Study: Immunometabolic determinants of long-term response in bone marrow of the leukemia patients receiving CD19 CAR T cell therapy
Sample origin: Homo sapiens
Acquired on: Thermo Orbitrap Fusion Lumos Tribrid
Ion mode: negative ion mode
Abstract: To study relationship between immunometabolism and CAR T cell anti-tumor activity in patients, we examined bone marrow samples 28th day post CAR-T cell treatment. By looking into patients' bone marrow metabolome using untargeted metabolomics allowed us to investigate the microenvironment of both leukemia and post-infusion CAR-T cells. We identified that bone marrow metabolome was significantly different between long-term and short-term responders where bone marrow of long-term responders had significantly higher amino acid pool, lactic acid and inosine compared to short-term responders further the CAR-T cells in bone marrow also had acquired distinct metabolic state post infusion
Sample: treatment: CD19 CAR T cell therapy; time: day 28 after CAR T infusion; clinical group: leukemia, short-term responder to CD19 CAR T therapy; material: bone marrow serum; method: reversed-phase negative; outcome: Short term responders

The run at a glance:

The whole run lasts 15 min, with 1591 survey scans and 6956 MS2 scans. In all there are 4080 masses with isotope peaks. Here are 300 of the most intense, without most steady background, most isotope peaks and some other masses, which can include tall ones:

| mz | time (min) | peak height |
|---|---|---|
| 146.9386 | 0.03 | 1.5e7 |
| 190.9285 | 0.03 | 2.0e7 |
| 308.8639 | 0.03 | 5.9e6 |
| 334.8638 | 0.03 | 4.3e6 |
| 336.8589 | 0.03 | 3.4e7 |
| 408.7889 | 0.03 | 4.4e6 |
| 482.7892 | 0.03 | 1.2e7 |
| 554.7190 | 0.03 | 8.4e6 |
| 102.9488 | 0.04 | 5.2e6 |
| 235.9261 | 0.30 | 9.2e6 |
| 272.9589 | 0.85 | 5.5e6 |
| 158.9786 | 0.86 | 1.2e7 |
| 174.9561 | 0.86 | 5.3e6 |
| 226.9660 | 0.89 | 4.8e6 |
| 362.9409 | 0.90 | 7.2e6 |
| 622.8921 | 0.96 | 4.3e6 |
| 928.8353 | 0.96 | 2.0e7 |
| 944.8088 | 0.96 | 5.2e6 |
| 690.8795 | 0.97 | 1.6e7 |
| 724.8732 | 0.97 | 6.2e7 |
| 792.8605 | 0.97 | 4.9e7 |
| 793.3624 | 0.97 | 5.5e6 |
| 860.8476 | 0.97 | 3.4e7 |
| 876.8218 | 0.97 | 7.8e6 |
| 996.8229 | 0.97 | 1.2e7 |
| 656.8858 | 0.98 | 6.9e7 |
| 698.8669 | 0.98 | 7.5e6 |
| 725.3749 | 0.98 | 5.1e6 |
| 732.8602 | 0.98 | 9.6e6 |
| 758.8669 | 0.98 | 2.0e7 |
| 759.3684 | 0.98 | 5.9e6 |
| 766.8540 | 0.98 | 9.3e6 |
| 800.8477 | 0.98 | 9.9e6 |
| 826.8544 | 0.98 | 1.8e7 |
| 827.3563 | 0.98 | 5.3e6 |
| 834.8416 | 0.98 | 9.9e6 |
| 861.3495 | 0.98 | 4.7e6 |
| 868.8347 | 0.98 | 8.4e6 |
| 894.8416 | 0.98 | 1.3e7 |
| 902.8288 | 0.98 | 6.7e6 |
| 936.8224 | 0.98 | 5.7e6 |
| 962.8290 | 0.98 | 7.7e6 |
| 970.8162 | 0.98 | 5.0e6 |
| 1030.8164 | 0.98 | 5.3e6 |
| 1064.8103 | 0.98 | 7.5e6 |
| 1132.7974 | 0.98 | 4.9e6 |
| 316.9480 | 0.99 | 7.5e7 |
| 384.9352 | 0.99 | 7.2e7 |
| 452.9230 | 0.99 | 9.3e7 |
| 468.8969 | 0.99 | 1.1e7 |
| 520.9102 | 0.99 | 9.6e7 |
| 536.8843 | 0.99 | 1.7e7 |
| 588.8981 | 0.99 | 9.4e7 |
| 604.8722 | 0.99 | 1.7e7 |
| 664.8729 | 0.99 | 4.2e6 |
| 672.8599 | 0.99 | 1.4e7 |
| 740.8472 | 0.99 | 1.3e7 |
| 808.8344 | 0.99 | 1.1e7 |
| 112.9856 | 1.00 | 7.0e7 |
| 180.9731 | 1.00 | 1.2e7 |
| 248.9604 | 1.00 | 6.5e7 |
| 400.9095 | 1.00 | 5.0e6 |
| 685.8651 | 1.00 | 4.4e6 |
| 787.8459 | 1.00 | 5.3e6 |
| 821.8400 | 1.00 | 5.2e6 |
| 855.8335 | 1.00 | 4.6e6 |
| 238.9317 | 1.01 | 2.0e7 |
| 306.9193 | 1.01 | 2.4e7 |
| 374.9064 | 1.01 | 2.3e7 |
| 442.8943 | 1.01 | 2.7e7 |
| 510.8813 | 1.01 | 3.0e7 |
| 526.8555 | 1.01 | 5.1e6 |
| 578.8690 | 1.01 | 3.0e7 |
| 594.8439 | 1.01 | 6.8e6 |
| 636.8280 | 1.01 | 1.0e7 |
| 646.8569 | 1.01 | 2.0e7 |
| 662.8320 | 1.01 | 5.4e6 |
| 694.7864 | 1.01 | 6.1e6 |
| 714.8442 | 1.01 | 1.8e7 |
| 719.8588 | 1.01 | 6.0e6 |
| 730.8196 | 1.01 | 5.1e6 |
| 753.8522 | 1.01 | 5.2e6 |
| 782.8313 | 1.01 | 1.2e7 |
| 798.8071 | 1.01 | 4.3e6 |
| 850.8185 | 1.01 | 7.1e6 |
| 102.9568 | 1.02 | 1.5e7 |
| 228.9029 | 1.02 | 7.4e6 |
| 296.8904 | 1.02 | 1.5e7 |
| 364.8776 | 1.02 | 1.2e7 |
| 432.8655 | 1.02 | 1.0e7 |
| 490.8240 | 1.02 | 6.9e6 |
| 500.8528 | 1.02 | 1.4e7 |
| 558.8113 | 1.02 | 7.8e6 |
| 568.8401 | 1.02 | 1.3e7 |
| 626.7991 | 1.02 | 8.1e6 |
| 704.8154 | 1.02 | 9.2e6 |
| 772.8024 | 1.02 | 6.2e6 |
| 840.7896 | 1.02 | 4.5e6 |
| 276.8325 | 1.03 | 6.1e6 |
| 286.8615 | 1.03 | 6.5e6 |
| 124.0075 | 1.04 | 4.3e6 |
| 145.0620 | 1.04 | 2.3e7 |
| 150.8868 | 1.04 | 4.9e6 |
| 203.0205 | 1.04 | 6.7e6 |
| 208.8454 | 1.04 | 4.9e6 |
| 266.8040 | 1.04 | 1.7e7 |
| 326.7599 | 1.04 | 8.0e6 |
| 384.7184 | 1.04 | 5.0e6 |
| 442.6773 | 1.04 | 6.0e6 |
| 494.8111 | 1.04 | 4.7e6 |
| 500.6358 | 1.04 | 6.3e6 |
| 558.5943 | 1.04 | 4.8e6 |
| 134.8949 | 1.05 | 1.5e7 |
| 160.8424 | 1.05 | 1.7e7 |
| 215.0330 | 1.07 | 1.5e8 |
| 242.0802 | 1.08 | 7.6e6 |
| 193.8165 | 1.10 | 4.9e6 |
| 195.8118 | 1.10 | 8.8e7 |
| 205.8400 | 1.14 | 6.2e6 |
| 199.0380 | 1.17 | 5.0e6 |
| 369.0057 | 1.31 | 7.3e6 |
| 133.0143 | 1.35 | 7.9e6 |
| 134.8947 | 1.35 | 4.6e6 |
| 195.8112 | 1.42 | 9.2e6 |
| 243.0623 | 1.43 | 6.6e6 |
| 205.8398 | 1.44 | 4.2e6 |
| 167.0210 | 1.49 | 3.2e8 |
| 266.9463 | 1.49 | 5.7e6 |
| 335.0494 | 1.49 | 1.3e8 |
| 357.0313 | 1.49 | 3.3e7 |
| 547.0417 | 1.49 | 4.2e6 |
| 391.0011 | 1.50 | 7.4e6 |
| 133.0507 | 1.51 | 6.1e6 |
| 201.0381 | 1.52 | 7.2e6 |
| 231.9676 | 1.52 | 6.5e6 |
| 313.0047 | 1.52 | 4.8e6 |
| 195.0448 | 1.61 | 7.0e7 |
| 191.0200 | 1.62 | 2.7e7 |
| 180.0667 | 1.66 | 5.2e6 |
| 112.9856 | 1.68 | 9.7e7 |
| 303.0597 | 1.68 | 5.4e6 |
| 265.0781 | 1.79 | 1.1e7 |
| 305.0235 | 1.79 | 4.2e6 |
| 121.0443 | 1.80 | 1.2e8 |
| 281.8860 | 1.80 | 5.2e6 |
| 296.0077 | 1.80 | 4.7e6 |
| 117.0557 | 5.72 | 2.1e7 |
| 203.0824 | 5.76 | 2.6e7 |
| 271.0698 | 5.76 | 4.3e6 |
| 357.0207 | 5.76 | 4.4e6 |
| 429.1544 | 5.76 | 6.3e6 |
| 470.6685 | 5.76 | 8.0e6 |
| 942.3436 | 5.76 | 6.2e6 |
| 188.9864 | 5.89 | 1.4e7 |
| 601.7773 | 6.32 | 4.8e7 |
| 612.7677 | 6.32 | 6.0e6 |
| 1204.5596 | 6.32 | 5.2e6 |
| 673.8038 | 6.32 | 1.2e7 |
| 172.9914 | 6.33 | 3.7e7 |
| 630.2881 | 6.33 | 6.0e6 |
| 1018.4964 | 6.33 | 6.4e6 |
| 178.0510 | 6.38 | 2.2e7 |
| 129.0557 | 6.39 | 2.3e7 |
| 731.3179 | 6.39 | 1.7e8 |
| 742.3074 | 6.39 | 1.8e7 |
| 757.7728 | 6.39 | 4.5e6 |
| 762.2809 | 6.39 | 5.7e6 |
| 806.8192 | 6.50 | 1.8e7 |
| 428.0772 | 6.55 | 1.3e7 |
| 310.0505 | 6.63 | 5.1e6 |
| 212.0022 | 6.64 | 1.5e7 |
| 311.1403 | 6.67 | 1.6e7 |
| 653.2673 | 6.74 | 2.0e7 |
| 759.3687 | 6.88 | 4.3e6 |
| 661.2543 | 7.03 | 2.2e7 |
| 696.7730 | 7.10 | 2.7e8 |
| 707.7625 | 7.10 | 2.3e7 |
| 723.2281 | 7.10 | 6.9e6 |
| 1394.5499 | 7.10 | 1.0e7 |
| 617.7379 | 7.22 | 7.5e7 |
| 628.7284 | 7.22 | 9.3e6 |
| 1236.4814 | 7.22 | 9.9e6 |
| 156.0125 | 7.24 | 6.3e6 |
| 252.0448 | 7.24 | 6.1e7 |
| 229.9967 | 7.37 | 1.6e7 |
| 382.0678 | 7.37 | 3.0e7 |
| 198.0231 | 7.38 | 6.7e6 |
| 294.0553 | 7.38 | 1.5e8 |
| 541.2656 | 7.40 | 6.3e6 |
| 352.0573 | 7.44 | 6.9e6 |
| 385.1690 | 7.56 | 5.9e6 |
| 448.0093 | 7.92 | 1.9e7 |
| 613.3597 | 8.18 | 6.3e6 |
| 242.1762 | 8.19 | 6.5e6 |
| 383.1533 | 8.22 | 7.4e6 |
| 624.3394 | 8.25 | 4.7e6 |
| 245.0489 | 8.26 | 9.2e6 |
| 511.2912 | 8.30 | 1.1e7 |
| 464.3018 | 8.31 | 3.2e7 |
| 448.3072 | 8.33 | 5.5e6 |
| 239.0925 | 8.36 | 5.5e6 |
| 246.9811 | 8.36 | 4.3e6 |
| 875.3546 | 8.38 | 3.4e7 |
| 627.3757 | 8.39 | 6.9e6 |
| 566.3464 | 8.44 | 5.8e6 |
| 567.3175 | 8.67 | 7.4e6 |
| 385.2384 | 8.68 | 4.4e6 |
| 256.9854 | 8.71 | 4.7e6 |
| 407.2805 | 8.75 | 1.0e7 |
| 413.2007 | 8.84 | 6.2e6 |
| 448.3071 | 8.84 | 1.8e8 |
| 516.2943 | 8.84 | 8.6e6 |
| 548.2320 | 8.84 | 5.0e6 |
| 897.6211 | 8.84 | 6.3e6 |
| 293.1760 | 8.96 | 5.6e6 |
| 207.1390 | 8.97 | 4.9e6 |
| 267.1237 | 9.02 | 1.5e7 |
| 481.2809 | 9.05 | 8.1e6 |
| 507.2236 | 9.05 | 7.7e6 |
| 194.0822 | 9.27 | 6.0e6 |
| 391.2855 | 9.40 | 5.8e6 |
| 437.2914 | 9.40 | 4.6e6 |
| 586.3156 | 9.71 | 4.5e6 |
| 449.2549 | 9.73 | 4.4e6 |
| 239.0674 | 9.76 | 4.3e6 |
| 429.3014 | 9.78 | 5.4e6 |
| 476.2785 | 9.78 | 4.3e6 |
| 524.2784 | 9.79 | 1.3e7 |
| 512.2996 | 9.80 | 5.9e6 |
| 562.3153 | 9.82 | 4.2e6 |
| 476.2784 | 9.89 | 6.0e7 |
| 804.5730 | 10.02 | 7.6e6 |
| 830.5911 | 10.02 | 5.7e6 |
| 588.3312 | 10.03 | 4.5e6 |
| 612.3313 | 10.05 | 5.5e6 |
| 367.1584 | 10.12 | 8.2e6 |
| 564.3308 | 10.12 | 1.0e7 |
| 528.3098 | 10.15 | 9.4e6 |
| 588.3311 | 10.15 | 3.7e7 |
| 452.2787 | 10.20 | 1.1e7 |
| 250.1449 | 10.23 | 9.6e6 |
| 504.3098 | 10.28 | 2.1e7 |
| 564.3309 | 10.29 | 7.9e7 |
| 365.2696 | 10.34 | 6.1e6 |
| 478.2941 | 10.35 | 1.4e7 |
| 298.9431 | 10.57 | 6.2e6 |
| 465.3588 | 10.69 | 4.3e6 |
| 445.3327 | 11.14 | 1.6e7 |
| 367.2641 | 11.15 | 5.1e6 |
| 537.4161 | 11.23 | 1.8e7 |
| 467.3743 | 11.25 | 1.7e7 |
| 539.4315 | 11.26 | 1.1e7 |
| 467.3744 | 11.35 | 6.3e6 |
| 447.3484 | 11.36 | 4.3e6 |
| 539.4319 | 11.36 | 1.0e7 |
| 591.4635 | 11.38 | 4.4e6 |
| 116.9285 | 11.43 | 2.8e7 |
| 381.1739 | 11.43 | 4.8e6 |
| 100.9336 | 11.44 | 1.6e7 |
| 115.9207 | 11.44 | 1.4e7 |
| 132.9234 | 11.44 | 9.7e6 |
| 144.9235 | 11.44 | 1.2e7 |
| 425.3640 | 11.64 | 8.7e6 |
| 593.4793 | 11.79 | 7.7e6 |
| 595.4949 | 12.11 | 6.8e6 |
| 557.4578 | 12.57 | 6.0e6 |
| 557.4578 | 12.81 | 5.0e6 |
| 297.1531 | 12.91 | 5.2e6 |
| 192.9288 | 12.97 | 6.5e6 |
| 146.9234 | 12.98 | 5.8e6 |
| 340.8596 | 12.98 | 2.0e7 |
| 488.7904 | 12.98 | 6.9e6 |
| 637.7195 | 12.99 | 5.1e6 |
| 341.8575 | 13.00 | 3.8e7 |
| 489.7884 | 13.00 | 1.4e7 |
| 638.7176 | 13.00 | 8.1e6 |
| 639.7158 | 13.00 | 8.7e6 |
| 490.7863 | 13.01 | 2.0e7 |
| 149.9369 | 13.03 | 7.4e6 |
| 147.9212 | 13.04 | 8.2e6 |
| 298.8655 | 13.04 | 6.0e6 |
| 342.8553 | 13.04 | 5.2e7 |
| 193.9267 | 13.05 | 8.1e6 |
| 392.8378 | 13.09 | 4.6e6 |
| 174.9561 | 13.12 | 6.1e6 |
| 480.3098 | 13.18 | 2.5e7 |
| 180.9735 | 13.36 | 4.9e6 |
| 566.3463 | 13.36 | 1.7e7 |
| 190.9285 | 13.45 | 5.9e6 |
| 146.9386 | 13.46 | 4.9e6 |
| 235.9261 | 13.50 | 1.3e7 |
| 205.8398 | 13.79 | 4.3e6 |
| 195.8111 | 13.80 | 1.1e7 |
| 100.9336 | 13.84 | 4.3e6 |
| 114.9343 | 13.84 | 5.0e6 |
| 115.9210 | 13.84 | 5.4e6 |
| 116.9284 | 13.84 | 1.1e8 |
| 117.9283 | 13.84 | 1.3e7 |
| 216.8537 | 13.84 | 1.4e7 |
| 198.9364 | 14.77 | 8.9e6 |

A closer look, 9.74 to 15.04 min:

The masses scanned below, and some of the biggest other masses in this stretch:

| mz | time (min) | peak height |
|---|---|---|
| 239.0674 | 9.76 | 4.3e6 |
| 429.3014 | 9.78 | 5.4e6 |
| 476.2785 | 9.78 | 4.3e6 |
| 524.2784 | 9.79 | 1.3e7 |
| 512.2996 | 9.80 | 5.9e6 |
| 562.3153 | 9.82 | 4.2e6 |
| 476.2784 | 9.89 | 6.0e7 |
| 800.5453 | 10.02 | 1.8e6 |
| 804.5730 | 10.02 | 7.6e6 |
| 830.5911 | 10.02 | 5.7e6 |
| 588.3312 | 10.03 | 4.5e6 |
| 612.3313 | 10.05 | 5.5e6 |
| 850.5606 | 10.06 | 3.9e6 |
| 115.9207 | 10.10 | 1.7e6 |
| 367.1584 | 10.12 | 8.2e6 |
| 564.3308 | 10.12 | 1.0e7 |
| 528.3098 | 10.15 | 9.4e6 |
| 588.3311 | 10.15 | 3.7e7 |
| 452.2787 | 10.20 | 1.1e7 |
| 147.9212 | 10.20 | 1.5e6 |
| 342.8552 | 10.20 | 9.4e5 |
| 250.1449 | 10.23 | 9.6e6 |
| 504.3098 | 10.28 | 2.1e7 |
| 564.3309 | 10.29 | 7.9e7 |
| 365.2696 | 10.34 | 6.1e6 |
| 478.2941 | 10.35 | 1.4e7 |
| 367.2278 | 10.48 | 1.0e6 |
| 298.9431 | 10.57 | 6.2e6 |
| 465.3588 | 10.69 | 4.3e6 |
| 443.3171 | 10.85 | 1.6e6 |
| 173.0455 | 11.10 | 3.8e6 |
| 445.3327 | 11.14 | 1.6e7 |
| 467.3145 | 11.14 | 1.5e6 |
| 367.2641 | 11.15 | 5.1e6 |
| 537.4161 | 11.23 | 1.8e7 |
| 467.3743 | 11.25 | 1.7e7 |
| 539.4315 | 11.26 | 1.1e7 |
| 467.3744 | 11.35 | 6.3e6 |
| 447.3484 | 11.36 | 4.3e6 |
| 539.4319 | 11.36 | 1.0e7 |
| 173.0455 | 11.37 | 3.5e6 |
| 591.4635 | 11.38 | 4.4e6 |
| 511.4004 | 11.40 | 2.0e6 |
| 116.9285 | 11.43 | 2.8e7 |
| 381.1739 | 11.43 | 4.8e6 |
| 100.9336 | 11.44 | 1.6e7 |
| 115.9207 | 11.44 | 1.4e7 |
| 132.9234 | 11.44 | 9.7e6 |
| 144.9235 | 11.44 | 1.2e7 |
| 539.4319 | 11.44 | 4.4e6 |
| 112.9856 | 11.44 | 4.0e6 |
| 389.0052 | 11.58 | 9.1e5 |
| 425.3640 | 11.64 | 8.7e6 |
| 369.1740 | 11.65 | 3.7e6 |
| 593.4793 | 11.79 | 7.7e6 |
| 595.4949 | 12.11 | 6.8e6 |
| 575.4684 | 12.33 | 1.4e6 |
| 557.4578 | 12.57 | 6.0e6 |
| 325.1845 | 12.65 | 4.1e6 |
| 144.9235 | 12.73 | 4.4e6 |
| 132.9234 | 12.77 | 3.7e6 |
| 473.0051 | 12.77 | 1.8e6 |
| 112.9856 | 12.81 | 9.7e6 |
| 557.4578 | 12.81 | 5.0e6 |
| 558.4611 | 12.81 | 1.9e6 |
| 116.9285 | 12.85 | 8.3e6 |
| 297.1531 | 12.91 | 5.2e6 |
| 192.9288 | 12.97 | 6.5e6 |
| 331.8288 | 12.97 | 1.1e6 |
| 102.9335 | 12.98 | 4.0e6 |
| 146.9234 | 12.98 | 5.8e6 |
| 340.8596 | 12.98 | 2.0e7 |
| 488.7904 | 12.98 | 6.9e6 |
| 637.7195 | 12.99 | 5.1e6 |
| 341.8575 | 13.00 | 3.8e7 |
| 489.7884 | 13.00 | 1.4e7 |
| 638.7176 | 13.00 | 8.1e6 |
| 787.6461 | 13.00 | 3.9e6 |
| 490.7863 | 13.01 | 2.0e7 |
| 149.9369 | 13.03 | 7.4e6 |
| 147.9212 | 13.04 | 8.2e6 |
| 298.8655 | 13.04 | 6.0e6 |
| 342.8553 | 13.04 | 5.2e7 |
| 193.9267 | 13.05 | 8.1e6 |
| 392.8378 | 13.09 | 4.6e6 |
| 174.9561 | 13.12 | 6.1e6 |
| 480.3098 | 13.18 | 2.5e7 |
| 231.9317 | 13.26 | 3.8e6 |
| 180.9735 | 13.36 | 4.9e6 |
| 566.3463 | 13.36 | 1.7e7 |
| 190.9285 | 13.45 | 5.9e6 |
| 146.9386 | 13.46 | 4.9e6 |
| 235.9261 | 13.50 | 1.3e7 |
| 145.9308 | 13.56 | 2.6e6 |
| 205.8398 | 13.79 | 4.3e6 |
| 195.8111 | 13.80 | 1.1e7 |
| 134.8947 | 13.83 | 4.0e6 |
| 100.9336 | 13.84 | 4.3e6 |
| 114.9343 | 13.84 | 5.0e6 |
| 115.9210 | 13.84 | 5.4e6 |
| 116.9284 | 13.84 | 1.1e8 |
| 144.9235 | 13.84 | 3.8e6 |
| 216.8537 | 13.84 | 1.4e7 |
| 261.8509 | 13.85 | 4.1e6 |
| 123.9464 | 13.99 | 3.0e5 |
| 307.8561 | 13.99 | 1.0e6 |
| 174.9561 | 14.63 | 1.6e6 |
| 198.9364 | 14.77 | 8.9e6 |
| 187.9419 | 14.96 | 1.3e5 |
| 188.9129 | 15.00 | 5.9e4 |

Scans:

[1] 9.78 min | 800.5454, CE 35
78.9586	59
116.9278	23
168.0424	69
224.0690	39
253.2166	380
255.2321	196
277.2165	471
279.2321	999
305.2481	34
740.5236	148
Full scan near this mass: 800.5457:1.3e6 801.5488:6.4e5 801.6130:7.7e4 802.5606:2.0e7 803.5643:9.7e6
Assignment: phosphatidylcholine; PC 34:3; C42H78NO8P; [M+HCOO]-.
Fragment ions:
  279.2321: C18H31O2-
  277.2165: C18H29O2-
  255.2321: C16H31O2-
  253.2166: C16H29O2-
  168.0424: C4H11NO4P-
  78.9586: O3P-

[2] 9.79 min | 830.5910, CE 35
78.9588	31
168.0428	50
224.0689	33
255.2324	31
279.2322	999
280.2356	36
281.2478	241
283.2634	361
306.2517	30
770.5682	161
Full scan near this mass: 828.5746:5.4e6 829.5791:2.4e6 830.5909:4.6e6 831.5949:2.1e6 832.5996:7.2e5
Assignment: PC 36:2, C44H84NO8P, [M+HCOO]-; phosphatidylcholine by its class-specific fragments. Sum composition; the individual chains are not resolved.
Fragment ions:
  770.5682: C43H81NO8P- (C2H4O2 lost)
  283.2634: C18H35O2-
  281.2478: C18H33O2-
  279.2322: C18H31O2-
  168.0428: C4H11NO4P-

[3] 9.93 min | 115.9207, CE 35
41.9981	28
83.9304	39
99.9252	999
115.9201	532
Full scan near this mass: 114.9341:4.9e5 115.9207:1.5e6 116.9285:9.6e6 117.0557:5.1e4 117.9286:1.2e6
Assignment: Reads as inorganic or metal-containing ion. This scan alone may not settle the call. (p = 0.78)

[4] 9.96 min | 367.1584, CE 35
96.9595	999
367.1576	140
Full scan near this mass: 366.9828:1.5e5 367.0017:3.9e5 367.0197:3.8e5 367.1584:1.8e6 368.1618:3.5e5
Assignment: Likely dehydroepiandrosterone sulfate, CC12CCC3C(CC=C4CC(OS(=O)(=O)O)CCC43C)C1CCC2=O or a close isomer (C19H28O5S, [M-H]-). (p = 0.78).
Chance of each structure for C19H28O5S [M-H]-:
  dehydroepiandrosterone sulfate, CC12CCC3C(CC=C4CC(OS(=O)(=O)O)CCC43C)C1CCC2=O (30%)
  CC1CC2C(CC=C3CC(OS(=O)(=O)O)CCC32C)C2CCC(=O)C12 (6%)
  other (64%)
Fragment ions:
  367.1576: C19H27O5S- precursor
  96.9595: HO4S-

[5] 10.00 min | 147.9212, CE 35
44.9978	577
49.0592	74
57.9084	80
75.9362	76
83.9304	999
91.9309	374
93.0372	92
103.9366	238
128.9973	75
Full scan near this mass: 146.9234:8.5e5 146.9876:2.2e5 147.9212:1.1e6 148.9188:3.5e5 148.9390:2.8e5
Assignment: Reads as inorganic or metal-containing ion. (p = 0.80)

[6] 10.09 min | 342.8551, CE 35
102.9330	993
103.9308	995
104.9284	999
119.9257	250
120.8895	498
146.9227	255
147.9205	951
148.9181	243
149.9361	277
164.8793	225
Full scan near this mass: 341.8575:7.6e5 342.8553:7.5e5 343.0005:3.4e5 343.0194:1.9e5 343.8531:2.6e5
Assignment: Reads as inorganic or metal-containing ion. (p = 0.80) The spectrum may be mixed.

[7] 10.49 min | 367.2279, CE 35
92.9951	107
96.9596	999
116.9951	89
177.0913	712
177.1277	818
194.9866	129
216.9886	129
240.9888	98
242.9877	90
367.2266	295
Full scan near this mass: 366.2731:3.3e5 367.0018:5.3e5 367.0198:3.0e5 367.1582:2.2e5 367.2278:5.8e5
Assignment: Ion formula probably C24H31O3-. (p = 0.53) The spectrum may be mixed.
Fragment ions:
  367.2266: C24H31O3- precursor
  177.1277: C12H17O-
  177.0913: C11H13O2-

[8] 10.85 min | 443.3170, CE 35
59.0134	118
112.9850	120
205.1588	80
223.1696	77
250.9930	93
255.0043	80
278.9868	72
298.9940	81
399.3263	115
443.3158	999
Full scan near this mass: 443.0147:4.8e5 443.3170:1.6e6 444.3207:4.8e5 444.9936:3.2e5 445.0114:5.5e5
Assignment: Ion formula probably C28H43O4-. The call may need more than this one scan.

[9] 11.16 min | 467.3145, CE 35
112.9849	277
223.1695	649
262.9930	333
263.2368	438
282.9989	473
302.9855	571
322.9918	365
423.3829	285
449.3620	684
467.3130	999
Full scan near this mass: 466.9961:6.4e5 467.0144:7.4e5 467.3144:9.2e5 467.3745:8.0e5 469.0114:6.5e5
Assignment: Ion formula C28H44NaO4-; adduct and structure open. Another ion of the same compound would help confirm this. The spectrum may be mixed.

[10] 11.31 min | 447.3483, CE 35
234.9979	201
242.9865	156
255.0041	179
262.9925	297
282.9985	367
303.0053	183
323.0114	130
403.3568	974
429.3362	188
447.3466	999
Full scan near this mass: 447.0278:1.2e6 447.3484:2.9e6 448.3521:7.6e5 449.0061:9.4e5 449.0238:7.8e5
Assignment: Tentatively the lipid FA 28:4;O2 (C28H48O4, [M-H]-). The spectrum may be mixed.

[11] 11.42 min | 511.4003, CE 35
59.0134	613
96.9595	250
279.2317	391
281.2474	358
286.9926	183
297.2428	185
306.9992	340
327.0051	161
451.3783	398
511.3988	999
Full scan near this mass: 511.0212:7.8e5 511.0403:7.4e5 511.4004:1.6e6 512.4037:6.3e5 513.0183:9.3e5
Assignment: Ion formula C30H55O6-; adduct and structure open. The spectrum may be mixed.

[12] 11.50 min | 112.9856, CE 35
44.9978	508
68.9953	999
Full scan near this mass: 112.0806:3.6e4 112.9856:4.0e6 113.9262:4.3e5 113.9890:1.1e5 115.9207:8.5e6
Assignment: Ion formula C2F3O2-; adduct and structure open. (p = 0.98). Likely class: Carboxylic acids and derivatives. Possibly formed in the source.
Fragment ions:
  68.9953: CF3- (CO2 lost)

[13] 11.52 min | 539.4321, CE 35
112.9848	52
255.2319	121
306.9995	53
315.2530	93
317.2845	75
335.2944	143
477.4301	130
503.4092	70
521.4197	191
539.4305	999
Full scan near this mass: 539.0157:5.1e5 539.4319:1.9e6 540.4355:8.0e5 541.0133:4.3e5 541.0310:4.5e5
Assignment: Likely formula C32H60O6 ([M-H]-, ion C32H59O6-). (p = 0.95).
Fragment ions:
  539.4305: C32H59O6- precursor
  521.4197: C32H57O5- (H2O lost)
  503.4092: C32H55O4- (2 H2O lost)
  477.4301: C31H57O3- (CH2O3 lost)
  335.2944: C22H39O2-
  315.2530: C18H35O4-
  255.2319: C16H31O2-

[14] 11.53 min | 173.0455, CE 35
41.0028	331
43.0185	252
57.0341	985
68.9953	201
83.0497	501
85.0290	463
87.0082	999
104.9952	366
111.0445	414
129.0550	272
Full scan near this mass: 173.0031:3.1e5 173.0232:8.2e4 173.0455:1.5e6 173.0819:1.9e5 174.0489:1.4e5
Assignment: Ion formula C7H9O5-; adduct and structure open. (p = 1.00).
Fragment ions:
  129.0550: C6H9O3- (CO2 lost)
  111.0445: C6H7O2- (CH2O3 lost)
  87.0082: C3H3O3- (C4H6O2 lost)
  85.0290: C4H5O2- (C3H4O3 lost)
  83.0497: C5H7O- (C2H2O4 lost)
  57.0341: C3H5O-
  43.0185: C2H3O-
  41.0028: C2HO-

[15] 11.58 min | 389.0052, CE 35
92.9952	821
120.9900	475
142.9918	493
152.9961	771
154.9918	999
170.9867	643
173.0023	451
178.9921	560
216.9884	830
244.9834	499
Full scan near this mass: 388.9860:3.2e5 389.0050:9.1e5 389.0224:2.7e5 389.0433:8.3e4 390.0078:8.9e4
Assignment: No annotation.

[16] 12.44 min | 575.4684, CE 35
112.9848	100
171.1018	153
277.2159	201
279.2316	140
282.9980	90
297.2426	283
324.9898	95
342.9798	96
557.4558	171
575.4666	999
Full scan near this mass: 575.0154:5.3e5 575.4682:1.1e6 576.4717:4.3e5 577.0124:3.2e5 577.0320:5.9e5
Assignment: Likely formula C36H64O5 ([M-H]-, ion C36H63O5-).

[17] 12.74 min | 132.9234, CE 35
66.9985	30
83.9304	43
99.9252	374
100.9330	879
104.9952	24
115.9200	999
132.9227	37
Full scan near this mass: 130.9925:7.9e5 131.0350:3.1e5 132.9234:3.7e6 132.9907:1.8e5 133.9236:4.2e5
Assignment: Reads as inorganic or metal-containing ion. (p = 0.80)

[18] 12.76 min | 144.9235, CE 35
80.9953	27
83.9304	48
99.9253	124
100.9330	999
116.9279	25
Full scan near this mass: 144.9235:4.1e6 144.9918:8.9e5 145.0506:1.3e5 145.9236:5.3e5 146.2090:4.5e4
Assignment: Reads as inorganic or metal-containing ion. (p = 0.80)

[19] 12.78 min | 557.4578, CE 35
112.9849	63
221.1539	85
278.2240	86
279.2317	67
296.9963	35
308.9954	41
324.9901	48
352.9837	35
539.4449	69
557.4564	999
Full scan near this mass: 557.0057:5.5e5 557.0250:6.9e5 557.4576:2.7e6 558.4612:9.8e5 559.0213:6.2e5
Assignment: Ion formula C36H61O4-; adduct and structure open.

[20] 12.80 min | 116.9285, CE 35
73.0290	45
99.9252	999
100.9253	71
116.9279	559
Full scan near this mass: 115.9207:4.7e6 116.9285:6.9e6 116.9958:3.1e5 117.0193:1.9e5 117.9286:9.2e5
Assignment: Reads as inorganic or metal-containing ion. This scan alone may not settle the call. (p = 0.78)

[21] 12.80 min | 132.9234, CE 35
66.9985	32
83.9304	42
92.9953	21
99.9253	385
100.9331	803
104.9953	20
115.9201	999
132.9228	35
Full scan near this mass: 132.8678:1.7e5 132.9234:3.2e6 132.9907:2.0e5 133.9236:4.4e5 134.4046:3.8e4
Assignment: Reads as inorganic or metal-containing ion. (p = 0.80)

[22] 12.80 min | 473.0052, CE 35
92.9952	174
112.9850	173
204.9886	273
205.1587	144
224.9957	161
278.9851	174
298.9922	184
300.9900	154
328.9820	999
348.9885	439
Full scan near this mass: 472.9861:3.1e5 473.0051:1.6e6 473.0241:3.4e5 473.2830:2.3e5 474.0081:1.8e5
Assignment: Unassigned.

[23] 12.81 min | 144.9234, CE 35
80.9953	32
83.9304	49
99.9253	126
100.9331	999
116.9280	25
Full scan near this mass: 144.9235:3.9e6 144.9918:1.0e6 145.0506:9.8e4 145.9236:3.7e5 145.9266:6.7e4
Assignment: Reads as inorganic or metal-containing ion. (p = 0.80)

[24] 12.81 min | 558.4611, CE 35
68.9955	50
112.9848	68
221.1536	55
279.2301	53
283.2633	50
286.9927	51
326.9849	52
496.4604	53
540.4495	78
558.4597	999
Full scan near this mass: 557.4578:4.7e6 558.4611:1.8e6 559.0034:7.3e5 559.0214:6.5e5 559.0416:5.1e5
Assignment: Ion formula C36H61O4-; adduct and structure open. The selected precursor is its M+1 isotope peak. The spectrum may be mixed.

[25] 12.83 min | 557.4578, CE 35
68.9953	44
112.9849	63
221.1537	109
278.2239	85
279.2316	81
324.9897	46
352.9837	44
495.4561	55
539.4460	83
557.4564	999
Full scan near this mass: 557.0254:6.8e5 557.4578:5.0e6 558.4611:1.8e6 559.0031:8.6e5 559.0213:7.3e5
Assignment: Ion formula C36H61O4-; adduct and structure open.

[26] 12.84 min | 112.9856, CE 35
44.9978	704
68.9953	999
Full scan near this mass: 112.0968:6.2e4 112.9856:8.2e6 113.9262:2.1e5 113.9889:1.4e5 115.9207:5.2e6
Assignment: Likely Trifluoroacetic acid, O=C(O)C(F)(F)F (C2HF3O2, [M-H]-). (p = 0.81). Likely class: Carboxylic acids and derivatives.
Chance of each structure for C2HF3O2 [M-H]-:
  Trifluoroacetic acid, O=C(O)C(F)(F)F (81%)
  other (19%)
Fragment ions:
  68.9953: CF3- (CO2 lost)

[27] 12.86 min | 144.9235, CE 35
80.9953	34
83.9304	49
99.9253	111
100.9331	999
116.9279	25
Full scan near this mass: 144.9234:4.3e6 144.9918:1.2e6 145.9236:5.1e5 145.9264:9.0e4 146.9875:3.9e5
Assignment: Reads as inorganic or metal-containing ion. (p = 0.80)

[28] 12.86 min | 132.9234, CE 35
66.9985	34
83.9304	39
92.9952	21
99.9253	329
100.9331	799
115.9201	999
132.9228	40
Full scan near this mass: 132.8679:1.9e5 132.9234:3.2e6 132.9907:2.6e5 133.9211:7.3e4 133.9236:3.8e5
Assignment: Reads as inorganic or metal-containing ion. (p = 0.80)

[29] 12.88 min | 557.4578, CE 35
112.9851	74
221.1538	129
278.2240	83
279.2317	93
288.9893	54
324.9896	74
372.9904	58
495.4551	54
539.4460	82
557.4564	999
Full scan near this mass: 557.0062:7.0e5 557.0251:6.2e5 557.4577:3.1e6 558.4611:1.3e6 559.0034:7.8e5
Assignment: Ion formula C36H61O4-; adduct and structure open.

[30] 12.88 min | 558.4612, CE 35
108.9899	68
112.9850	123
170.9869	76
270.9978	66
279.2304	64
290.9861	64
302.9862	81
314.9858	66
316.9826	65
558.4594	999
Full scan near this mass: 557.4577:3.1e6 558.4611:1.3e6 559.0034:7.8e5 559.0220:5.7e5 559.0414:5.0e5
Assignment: Ion formula C36H61O4-; adduct and structure open. The selected precursor is its M+1 isotope peak. The spectrum may be mixed.

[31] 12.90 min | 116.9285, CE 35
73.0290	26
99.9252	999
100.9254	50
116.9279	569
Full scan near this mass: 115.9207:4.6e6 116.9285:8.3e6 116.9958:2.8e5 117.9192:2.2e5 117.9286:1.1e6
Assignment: Reads as inorganic or metal-containing ion. This scan alone may not settle the call. (p = 0.78)

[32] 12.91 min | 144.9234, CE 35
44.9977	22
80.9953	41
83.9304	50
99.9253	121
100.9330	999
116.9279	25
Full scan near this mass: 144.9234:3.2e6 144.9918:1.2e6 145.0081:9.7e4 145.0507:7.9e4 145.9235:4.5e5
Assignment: Reads as inorganic or metal-containing ion. (p = 0.80)

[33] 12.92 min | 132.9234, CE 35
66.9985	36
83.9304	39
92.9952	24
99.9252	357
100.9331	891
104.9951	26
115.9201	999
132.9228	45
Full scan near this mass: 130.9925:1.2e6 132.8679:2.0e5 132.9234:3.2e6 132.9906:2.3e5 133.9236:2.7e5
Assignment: Reads as inorganic or metal-containing ion. (p = 0.80)

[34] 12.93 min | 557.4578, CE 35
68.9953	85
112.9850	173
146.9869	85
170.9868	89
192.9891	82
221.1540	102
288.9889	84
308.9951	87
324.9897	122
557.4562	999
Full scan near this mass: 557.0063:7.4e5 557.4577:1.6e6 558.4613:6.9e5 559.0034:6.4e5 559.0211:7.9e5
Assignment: Ion formula C36H61O4-; adduct and structure open. This scan alone may not settle the call. The spectrum may be mixed.

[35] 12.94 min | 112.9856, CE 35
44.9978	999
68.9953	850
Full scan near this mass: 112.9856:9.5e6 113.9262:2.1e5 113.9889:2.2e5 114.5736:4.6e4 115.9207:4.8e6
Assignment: Ion formula C2F3O2-; adduct and structure open. Some main peaks are unassigned, so the spectrum may be mixed.

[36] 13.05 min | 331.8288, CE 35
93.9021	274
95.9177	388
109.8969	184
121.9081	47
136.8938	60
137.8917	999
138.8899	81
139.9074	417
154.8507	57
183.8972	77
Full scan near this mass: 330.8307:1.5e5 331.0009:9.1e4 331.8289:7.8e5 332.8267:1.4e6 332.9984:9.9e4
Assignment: Reads as inorganic or metal-containing ion. (p = 0.65)

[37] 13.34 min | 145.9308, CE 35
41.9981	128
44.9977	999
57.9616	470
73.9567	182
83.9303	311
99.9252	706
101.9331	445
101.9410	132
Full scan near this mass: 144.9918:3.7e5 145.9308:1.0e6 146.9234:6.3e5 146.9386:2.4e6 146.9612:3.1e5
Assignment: Reads as inorganic or metal-containing ion. (p = 0.80)

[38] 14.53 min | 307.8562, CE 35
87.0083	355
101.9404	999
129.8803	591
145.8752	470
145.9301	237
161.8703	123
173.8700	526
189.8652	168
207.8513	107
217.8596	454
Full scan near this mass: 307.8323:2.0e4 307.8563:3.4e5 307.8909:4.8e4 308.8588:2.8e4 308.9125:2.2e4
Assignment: Reads as inorganic or metal-containing ion. (p = 0.80)

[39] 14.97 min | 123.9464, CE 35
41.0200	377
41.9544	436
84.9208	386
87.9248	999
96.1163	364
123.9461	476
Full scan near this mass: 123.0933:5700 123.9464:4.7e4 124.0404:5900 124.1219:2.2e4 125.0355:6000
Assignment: Reads as inorganic or metal-containing ion. (p = 0.65)

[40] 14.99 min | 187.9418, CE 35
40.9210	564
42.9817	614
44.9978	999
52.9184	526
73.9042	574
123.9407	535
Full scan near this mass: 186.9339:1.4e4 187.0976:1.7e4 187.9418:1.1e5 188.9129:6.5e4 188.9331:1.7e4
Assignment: Reads as inorganic or metal-containing ion. (p = 0.65)

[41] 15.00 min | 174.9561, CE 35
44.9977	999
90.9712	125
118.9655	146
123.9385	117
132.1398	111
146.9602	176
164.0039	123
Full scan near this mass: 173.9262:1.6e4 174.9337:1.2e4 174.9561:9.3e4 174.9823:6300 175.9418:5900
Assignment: Reads as inorganic or metal-containing ion. (p = 0.80)

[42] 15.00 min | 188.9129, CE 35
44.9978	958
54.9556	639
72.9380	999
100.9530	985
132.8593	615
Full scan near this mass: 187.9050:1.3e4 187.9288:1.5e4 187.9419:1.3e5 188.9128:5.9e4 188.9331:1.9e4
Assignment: Reads as inorganic or metal-containing ion. (p = 0.65) The spectrum may be mixed.

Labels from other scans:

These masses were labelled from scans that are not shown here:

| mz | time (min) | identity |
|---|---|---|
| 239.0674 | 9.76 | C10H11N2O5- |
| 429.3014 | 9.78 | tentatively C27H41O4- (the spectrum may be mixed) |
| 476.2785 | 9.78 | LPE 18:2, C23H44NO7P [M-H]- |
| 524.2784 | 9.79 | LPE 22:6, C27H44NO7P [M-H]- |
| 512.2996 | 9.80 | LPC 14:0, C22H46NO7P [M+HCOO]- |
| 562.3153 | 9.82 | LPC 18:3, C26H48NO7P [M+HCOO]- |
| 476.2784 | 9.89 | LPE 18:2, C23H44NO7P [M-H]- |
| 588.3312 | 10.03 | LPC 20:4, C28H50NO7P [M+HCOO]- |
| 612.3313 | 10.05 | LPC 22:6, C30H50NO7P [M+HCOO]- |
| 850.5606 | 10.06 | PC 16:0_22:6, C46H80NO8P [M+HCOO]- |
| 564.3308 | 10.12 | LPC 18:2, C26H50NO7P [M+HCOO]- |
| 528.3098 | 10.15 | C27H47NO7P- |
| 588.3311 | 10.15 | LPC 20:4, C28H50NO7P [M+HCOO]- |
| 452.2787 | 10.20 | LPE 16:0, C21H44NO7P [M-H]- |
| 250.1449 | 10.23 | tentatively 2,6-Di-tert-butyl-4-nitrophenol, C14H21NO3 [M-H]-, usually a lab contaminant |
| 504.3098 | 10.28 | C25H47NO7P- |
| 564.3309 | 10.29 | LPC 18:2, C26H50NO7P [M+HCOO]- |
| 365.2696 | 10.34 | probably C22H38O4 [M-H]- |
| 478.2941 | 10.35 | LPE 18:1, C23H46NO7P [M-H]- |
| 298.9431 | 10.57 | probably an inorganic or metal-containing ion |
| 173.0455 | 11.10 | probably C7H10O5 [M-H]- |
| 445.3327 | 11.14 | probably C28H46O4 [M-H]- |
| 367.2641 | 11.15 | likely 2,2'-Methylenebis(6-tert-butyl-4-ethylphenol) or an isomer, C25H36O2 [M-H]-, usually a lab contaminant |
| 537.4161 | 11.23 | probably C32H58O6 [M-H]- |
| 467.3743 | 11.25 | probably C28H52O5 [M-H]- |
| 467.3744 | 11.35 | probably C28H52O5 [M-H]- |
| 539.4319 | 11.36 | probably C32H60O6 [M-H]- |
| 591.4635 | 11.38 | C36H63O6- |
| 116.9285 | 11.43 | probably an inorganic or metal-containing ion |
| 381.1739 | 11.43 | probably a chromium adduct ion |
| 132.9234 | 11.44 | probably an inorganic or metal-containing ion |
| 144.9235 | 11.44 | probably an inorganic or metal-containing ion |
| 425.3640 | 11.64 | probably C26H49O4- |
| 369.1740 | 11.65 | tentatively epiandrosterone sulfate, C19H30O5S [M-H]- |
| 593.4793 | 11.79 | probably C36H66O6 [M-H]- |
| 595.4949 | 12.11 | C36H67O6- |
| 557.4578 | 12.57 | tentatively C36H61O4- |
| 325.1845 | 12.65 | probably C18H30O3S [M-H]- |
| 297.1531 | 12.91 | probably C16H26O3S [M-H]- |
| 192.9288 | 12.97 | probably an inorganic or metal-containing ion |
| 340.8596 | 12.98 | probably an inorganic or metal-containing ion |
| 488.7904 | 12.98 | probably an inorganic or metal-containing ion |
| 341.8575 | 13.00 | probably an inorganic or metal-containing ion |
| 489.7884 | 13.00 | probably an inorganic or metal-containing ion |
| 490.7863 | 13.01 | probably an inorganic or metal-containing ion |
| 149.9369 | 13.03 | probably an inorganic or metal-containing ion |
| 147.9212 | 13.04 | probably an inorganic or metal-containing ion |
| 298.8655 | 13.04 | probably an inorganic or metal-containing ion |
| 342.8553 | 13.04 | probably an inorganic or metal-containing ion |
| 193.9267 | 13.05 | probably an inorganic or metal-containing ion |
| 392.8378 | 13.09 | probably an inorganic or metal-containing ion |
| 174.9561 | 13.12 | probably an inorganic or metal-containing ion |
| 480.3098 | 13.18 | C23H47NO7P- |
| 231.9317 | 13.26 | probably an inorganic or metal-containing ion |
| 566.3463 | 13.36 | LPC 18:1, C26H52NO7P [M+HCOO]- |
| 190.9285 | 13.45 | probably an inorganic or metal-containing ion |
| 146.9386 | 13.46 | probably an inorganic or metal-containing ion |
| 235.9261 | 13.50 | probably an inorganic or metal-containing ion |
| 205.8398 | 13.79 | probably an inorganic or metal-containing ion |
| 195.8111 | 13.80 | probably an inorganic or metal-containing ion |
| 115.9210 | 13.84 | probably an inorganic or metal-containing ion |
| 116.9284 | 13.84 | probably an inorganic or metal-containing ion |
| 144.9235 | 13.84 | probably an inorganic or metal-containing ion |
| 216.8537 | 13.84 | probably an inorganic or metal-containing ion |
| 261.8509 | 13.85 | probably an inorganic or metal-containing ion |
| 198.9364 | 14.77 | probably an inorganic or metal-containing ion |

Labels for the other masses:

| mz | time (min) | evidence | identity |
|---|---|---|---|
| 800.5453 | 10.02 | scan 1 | PC 34:3, C42H78NO8P [M+HCOO]- |
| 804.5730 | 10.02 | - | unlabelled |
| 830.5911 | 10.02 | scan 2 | PC 36:2, C44H84NO8P [M+HCOO]- |
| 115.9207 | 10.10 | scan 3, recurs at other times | probably an inorganic or metal-containing ion (perhaps background, or a peak's tail) |
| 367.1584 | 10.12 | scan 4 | likely dehydroepiandrosterone sulfate or an isomer, C19H28O5S [M-H]- |
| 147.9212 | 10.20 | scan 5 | probably an inorganic or metal-containing ion |
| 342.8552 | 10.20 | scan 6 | probably an inorganic or metal-containing ion |
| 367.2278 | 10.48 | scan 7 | tentatively C24H31O3- (the spectrum may be mixed) |
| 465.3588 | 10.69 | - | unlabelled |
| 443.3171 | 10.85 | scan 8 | tentatively C28H43O4- |
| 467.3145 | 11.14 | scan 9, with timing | probably [M+Na-2H]- of the molecule that gives 445.3327 (C28H46O4) |
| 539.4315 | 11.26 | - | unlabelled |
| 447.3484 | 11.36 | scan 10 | tentatively FA 28:4;O2, C28H48O4 [M-H]- (the spectrum may be mixed) |
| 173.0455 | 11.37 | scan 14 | C7H9O5- |
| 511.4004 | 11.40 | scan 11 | probably C30H55O6- (the spectrum may be mixed) |
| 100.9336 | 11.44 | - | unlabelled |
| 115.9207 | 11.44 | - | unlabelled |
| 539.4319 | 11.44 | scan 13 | probably C32H60O6 [M-H]- |
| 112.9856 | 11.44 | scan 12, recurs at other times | C2F3O2- (perhaps background, or a peak's tail) |
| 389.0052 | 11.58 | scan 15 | unlabelled |
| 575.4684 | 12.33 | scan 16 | probably C36H64O5 [M-H]- |
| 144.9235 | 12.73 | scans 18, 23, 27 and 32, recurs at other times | probably an inorganic or metal-containing ion (perhaps background, or a peak's tail) |
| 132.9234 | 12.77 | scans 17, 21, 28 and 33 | probably an inorganic or metal-containing ion |
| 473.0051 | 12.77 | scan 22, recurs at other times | unlabelled (perhaps background, or a peak's tail) |
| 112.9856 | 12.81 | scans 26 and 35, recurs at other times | likely Trifluoroacetic acid, C2HF3O2 [M-H]-, usually a lab contaminant (perhaps background, or a peak's tail) |
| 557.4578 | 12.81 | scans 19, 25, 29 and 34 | probably C36H61O4- |
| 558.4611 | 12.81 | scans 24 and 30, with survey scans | probably an isotope peak of 557.4578 |
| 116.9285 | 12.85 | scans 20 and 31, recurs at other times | probably an inorganic or metal-containing ion (perhaps background, or a peak's tail) |
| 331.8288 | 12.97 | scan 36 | probably an inorganic or metal-containing ion |
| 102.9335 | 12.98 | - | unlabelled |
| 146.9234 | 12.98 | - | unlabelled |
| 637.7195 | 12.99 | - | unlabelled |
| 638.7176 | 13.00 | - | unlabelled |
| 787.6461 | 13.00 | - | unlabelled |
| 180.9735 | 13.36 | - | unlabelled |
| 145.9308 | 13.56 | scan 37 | probably an inorganic or metal-containing ion |
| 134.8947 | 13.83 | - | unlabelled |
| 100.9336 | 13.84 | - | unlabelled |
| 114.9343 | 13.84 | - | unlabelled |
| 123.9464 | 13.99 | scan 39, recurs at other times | probably an inorganic or metal-containing ion (perhaps background, or a peak's tail) |
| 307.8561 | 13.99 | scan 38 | probably an inorganic or metal-containing ion |
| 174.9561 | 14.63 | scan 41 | probably an inorganic or metal-containing ion |
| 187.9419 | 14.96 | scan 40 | probably an inorganic or metal-containing ion |
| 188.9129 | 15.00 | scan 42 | probably an inorganic or metal-containing ion |

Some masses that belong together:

- At 11.14 min, 2 masses probably come from one molecule, C28H46O4: 445.3327 [M-H]- and 467.3145 [M+Na-2H]-.